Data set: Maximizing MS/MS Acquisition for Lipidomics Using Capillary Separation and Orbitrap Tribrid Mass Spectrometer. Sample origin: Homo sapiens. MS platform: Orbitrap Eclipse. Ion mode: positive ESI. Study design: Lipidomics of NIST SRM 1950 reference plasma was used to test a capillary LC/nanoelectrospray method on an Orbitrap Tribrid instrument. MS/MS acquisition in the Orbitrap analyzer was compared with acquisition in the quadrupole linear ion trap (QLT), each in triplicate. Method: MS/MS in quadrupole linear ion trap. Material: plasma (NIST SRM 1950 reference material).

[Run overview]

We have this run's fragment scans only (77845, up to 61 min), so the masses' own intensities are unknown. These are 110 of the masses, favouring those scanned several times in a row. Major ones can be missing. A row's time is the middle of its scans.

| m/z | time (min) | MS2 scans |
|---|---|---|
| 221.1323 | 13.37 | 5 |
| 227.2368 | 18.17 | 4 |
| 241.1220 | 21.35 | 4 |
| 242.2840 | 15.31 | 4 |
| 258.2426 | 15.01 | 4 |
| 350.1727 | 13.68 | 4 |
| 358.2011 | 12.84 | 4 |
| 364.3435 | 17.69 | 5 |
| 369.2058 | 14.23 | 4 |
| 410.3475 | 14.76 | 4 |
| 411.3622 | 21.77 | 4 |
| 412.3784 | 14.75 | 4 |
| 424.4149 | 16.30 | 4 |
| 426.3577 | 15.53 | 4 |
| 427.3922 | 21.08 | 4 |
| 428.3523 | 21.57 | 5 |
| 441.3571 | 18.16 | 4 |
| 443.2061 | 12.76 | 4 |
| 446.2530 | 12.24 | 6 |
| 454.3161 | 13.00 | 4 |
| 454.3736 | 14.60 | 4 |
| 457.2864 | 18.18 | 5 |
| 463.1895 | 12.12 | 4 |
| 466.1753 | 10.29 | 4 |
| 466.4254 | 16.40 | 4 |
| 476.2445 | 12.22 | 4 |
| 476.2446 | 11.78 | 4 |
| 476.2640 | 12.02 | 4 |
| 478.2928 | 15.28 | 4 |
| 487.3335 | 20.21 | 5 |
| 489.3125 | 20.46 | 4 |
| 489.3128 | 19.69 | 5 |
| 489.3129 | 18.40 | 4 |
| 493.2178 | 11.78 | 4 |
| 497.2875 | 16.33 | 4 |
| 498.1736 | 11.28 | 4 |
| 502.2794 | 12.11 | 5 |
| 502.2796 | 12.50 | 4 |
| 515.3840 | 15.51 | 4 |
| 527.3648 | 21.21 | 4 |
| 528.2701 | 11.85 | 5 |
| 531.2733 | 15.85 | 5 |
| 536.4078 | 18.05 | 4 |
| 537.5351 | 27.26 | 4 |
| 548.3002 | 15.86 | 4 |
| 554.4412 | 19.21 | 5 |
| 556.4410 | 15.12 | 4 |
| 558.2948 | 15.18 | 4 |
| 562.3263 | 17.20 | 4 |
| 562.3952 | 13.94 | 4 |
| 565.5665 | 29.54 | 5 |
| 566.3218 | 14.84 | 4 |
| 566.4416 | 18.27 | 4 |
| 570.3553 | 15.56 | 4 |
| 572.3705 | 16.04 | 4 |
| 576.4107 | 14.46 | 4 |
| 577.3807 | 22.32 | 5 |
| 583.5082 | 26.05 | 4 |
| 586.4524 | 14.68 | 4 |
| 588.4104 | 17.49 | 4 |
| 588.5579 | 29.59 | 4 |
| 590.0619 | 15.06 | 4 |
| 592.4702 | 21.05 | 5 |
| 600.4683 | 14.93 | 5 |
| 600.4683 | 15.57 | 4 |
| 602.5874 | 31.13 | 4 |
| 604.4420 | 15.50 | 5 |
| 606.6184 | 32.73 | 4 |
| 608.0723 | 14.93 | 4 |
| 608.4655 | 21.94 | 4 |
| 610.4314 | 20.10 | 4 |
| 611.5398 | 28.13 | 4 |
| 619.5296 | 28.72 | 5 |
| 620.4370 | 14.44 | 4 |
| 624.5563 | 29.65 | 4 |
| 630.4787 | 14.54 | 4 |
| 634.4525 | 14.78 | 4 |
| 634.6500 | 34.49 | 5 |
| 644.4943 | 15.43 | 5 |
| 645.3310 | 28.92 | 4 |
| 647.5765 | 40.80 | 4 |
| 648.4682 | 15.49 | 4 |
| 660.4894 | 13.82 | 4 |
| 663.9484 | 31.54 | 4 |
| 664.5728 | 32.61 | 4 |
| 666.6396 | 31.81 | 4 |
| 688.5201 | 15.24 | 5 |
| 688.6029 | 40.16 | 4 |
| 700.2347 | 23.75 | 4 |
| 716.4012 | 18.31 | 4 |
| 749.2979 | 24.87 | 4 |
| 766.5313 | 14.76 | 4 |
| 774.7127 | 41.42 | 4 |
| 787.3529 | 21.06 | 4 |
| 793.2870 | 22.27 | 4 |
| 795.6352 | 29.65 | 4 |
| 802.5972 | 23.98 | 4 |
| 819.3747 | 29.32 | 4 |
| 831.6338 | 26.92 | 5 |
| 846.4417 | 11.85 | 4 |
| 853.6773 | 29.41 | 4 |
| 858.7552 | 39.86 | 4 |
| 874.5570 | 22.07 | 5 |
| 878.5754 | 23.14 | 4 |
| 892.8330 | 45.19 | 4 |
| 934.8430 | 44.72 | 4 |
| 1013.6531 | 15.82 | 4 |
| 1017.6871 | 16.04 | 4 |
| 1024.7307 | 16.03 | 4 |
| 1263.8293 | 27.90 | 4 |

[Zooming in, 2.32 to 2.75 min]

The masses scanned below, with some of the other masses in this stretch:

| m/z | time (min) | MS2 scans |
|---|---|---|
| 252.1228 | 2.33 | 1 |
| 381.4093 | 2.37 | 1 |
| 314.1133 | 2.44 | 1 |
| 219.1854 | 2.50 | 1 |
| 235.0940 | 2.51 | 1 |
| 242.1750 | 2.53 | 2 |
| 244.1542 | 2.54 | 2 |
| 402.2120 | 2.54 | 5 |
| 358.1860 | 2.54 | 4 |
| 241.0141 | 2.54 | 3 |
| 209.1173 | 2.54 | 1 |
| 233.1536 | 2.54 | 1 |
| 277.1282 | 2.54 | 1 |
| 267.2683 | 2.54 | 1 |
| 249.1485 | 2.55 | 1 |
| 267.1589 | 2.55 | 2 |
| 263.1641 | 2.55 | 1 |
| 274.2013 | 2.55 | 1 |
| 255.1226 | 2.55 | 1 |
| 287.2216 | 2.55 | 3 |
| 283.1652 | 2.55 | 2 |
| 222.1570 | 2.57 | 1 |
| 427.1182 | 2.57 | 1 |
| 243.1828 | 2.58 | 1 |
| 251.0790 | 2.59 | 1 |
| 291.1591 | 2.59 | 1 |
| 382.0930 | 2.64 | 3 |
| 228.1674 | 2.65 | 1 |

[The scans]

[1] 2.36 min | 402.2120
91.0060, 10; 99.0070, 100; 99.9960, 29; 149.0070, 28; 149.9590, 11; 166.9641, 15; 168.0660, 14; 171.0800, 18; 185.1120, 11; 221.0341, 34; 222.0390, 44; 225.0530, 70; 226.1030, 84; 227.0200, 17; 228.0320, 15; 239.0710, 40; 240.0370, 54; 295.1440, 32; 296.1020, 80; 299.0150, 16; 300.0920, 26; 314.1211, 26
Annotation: Ion formula probably C19H32NO8+.

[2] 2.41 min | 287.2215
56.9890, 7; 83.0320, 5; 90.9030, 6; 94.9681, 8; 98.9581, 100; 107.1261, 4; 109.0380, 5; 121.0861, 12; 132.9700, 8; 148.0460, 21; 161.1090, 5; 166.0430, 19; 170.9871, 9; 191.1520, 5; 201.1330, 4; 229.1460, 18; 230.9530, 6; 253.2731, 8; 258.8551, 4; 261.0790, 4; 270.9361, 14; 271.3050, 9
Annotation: Ion formula probably C16H31O4+. Some main peaks are unassigned, so the spectrum may be mixed.

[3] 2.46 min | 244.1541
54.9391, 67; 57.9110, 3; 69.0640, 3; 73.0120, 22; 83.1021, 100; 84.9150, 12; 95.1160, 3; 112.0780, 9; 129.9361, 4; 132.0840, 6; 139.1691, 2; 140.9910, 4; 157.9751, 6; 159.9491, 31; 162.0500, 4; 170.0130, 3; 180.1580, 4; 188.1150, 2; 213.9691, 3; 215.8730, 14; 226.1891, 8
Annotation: Ion formula probably C12H22NO4+. This scan alone may not settle the call. Some main peaks are unassigned, so the spectrum may be mixed.

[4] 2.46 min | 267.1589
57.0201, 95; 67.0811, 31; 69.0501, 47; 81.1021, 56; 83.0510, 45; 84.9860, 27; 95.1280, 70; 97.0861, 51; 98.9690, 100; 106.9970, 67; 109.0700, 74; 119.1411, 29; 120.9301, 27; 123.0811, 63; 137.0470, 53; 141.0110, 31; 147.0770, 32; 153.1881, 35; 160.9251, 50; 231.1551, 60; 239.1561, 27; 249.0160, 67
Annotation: Ion formula probably C15H23O4+. This scan alone may not settle the call. Some main peaks are unassigned, so the spectrum may be mixed.

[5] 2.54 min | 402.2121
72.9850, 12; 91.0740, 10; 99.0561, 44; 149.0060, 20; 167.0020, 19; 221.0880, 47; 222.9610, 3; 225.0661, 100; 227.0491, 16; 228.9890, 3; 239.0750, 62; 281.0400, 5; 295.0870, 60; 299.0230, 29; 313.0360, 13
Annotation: Reads as siloxane background ion. This scan alone may not settle the call. (p = 0.93)

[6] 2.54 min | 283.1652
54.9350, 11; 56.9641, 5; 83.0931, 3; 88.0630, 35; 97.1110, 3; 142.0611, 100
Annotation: Ion formula probably C14H23N2O4+. This scan alone may not settle the call. (p = 0.73).
Possible structures for C7H11NO2 [2M+H]+ (probability): 1-morpholin-4-ylprop-2-en-1-one, C=CC(=O)N1CCOCC1, p=24%; none of these, p=76%

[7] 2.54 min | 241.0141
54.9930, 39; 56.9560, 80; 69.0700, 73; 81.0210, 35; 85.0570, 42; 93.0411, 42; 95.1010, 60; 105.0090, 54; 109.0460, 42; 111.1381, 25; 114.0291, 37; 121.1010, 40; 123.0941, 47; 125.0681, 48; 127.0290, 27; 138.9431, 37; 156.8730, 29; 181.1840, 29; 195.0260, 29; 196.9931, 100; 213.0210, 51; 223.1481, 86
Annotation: Unknown.

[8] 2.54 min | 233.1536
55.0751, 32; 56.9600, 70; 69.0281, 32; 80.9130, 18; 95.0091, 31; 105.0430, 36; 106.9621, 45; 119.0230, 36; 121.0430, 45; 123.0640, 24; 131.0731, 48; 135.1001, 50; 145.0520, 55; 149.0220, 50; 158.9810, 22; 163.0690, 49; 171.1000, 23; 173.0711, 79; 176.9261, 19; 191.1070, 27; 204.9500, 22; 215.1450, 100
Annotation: Ion formula probably C15H21O2+. Some main peaks are unassigned, so the spectrum may be mixed.

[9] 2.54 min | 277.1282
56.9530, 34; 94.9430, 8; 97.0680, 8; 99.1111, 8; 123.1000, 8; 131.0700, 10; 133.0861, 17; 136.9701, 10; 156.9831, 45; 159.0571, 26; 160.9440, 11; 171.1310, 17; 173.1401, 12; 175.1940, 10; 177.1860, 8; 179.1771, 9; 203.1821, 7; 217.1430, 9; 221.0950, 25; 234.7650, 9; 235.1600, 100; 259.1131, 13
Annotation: Ion formula probably C12H21O7+. Some main peaks are unassigned, so the spectrum may be mixed.

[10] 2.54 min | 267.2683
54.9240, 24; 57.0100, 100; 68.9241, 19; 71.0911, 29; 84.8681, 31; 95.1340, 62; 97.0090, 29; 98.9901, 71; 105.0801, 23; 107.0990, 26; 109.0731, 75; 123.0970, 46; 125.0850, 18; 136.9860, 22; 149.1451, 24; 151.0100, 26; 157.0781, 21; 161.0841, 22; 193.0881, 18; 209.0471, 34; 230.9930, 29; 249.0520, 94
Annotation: No annotation.

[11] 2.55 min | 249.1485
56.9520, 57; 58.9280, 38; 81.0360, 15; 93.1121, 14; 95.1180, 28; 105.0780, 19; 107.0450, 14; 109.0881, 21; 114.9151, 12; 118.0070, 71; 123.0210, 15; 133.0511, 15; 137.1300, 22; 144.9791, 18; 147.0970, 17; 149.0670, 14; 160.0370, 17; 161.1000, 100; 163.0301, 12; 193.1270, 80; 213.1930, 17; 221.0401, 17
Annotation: Ion formula probably C15H21O3+. Some main peaks are unassigned, so the spectrum may be mixed.

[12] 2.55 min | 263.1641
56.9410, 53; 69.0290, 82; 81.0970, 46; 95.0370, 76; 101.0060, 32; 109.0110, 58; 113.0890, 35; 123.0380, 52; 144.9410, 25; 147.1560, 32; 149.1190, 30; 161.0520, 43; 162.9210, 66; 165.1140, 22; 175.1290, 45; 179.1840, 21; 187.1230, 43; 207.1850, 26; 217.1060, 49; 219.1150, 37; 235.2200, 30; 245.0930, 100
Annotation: No annotation.

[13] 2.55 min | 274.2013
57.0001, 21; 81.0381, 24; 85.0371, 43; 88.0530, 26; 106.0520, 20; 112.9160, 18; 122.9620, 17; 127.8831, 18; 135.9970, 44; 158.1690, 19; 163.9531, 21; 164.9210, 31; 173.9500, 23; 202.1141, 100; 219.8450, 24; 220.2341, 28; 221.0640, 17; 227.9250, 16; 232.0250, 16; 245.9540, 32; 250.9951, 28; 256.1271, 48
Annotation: Ion formula probably C14H28NO4+.

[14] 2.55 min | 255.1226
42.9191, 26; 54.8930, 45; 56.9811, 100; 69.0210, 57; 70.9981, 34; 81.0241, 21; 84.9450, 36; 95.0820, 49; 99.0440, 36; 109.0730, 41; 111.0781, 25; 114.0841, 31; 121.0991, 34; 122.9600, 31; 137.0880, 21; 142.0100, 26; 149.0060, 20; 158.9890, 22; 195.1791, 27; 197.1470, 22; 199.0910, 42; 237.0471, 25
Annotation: Unknown.

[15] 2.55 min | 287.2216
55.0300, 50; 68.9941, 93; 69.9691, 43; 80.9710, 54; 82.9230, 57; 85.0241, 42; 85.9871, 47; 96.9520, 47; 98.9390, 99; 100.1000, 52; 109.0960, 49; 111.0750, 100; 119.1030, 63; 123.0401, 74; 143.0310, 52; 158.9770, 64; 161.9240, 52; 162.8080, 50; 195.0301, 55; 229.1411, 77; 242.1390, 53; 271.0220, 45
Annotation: Ion formula probably C16H31O4+. This scan alone may not settle the call. Some main peaks are unassigned, so the spectrum may be mixed.

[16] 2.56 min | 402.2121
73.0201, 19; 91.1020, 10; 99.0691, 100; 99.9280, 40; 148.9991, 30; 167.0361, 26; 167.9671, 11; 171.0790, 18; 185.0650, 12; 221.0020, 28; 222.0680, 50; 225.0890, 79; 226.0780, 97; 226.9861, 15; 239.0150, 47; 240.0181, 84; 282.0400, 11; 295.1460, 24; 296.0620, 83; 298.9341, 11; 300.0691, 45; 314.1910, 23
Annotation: Reads as siloxane background ion. This scan alone may not settle the call. (p = 0.93)

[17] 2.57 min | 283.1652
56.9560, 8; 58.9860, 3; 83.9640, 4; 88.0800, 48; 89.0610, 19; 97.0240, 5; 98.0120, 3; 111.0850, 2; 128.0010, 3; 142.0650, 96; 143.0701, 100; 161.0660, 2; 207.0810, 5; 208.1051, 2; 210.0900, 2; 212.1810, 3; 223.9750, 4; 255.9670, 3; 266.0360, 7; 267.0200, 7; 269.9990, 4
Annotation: Ion formula probably C14H23N2O4+. This scan alone may not settle the call. (p = 0.73).
Possible structures for C7H11NO2 [2M+H]+ (probability): 1-morpholin-4-ylprop-2-en-1-one, C=CC(=O)N1CCOCC1, p=24%; none of these, p=76%
Fragment ions: 142.0650: C10H8N+; 143.0701: C7H11O3+ (loss of C7H12N2O)

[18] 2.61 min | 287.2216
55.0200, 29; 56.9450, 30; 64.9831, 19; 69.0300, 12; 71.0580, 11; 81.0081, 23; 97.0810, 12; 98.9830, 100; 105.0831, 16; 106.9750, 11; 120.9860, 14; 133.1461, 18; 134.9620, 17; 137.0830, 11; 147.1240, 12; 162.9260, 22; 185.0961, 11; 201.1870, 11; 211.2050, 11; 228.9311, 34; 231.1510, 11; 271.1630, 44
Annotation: Ion formula probably C16H31O4+. This scan alone may not settle the call. Some main peaks are unassigned, so the spectrum may be mixed.

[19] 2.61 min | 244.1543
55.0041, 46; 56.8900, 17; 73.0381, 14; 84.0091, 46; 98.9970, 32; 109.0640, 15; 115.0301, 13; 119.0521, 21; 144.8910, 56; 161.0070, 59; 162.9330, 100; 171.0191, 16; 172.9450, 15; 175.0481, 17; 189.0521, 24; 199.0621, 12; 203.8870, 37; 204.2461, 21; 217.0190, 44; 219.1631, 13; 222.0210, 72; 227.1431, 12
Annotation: Ion formula probably C12H22NO4+. Some main peaks are unassigned, so the spectrum may be mixed.

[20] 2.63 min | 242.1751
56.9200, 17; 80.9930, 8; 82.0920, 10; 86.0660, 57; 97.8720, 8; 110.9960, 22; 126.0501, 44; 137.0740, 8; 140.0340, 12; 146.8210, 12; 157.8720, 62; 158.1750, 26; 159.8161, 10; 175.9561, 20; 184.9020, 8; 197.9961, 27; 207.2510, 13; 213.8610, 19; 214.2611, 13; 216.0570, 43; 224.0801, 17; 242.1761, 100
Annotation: No annotation.

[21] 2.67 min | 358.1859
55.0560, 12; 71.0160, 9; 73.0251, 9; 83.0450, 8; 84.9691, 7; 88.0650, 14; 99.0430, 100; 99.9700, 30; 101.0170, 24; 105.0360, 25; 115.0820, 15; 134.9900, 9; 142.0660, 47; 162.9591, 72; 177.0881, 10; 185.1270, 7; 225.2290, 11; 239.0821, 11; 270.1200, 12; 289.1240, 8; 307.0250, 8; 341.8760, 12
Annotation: Ion formula probably C17H28NO7+. Some main peaks are unassigned, so the spectrum may be mixed.

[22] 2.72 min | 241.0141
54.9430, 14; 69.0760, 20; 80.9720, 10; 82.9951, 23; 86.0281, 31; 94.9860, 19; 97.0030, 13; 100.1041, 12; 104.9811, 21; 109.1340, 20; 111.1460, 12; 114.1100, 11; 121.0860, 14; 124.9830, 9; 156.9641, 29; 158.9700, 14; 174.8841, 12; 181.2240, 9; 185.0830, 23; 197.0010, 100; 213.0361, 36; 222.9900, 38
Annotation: Not annotated.

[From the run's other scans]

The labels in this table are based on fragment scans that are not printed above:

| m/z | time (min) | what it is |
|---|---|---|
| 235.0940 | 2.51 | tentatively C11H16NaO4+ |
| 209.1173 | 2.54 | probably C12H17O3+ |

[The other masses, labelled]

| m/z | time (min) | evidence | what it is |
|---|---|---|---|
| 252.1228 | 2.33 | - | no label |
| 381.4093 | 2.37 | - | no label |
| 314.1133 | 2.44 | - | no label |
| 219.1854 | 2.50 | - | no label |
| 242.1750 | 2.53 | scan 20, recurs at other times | no label (perhaps background, or a peak's tail) |
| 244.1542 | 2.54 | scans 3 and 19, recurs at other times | tentatively C12H22NO4+ (the spectrum may be mixed) (perhaps background, or a peak's tail) |
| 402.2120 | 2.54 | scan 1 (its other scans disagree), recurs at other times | tentatively C19H32NO8+ (perhaps background, or a peak's tail) |
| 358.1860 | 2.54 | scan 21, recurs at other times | tentatively C17H28NO7+ (the spectrum may be mixed) (perhaps background, or a peak's tail) |
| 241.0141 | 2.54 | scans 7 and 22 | no label |
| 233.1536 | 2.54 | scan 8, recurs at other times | tentatively C15H21O2+ (the spectrum may be mixed) (perhaps background, or a peak's tail) |
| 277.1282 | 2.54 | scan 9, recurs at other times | tentatively C12H21O7+ (the spectrum may be mixed) (perhaps background, or a peak's tail) |
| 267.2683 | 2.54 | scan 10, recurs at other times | no label (perhaps background, or a peak's tail) |
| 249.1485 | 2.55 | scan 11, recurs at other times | tentatively C15H21O3+ (the spectrum may be mixed) (perhaps background, or a peak's tail) |
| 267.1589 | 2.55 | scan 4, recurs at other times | tentatively C15H23O4+ (the spectrum may be mixed) (perhaps background, or a peak's tail) |
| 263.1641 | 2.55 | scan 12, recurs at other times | no label (perhaps background, or a peak's tail) |
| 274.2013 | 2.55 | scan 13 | tentatively C14H28NO4+ |
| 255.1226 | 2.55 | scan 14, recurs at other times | no label (perhaps background, or a peak's tail) |
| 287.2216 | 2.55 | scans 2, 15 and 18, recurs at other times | tentatively C16H31O4+ (the spectrum may be mixed) (perhaps background, or a peak's tail) |
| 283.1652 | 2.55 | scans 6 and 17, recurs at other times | tentatively C14H23N2O4+ (perhaps background, or a peak's tail) |
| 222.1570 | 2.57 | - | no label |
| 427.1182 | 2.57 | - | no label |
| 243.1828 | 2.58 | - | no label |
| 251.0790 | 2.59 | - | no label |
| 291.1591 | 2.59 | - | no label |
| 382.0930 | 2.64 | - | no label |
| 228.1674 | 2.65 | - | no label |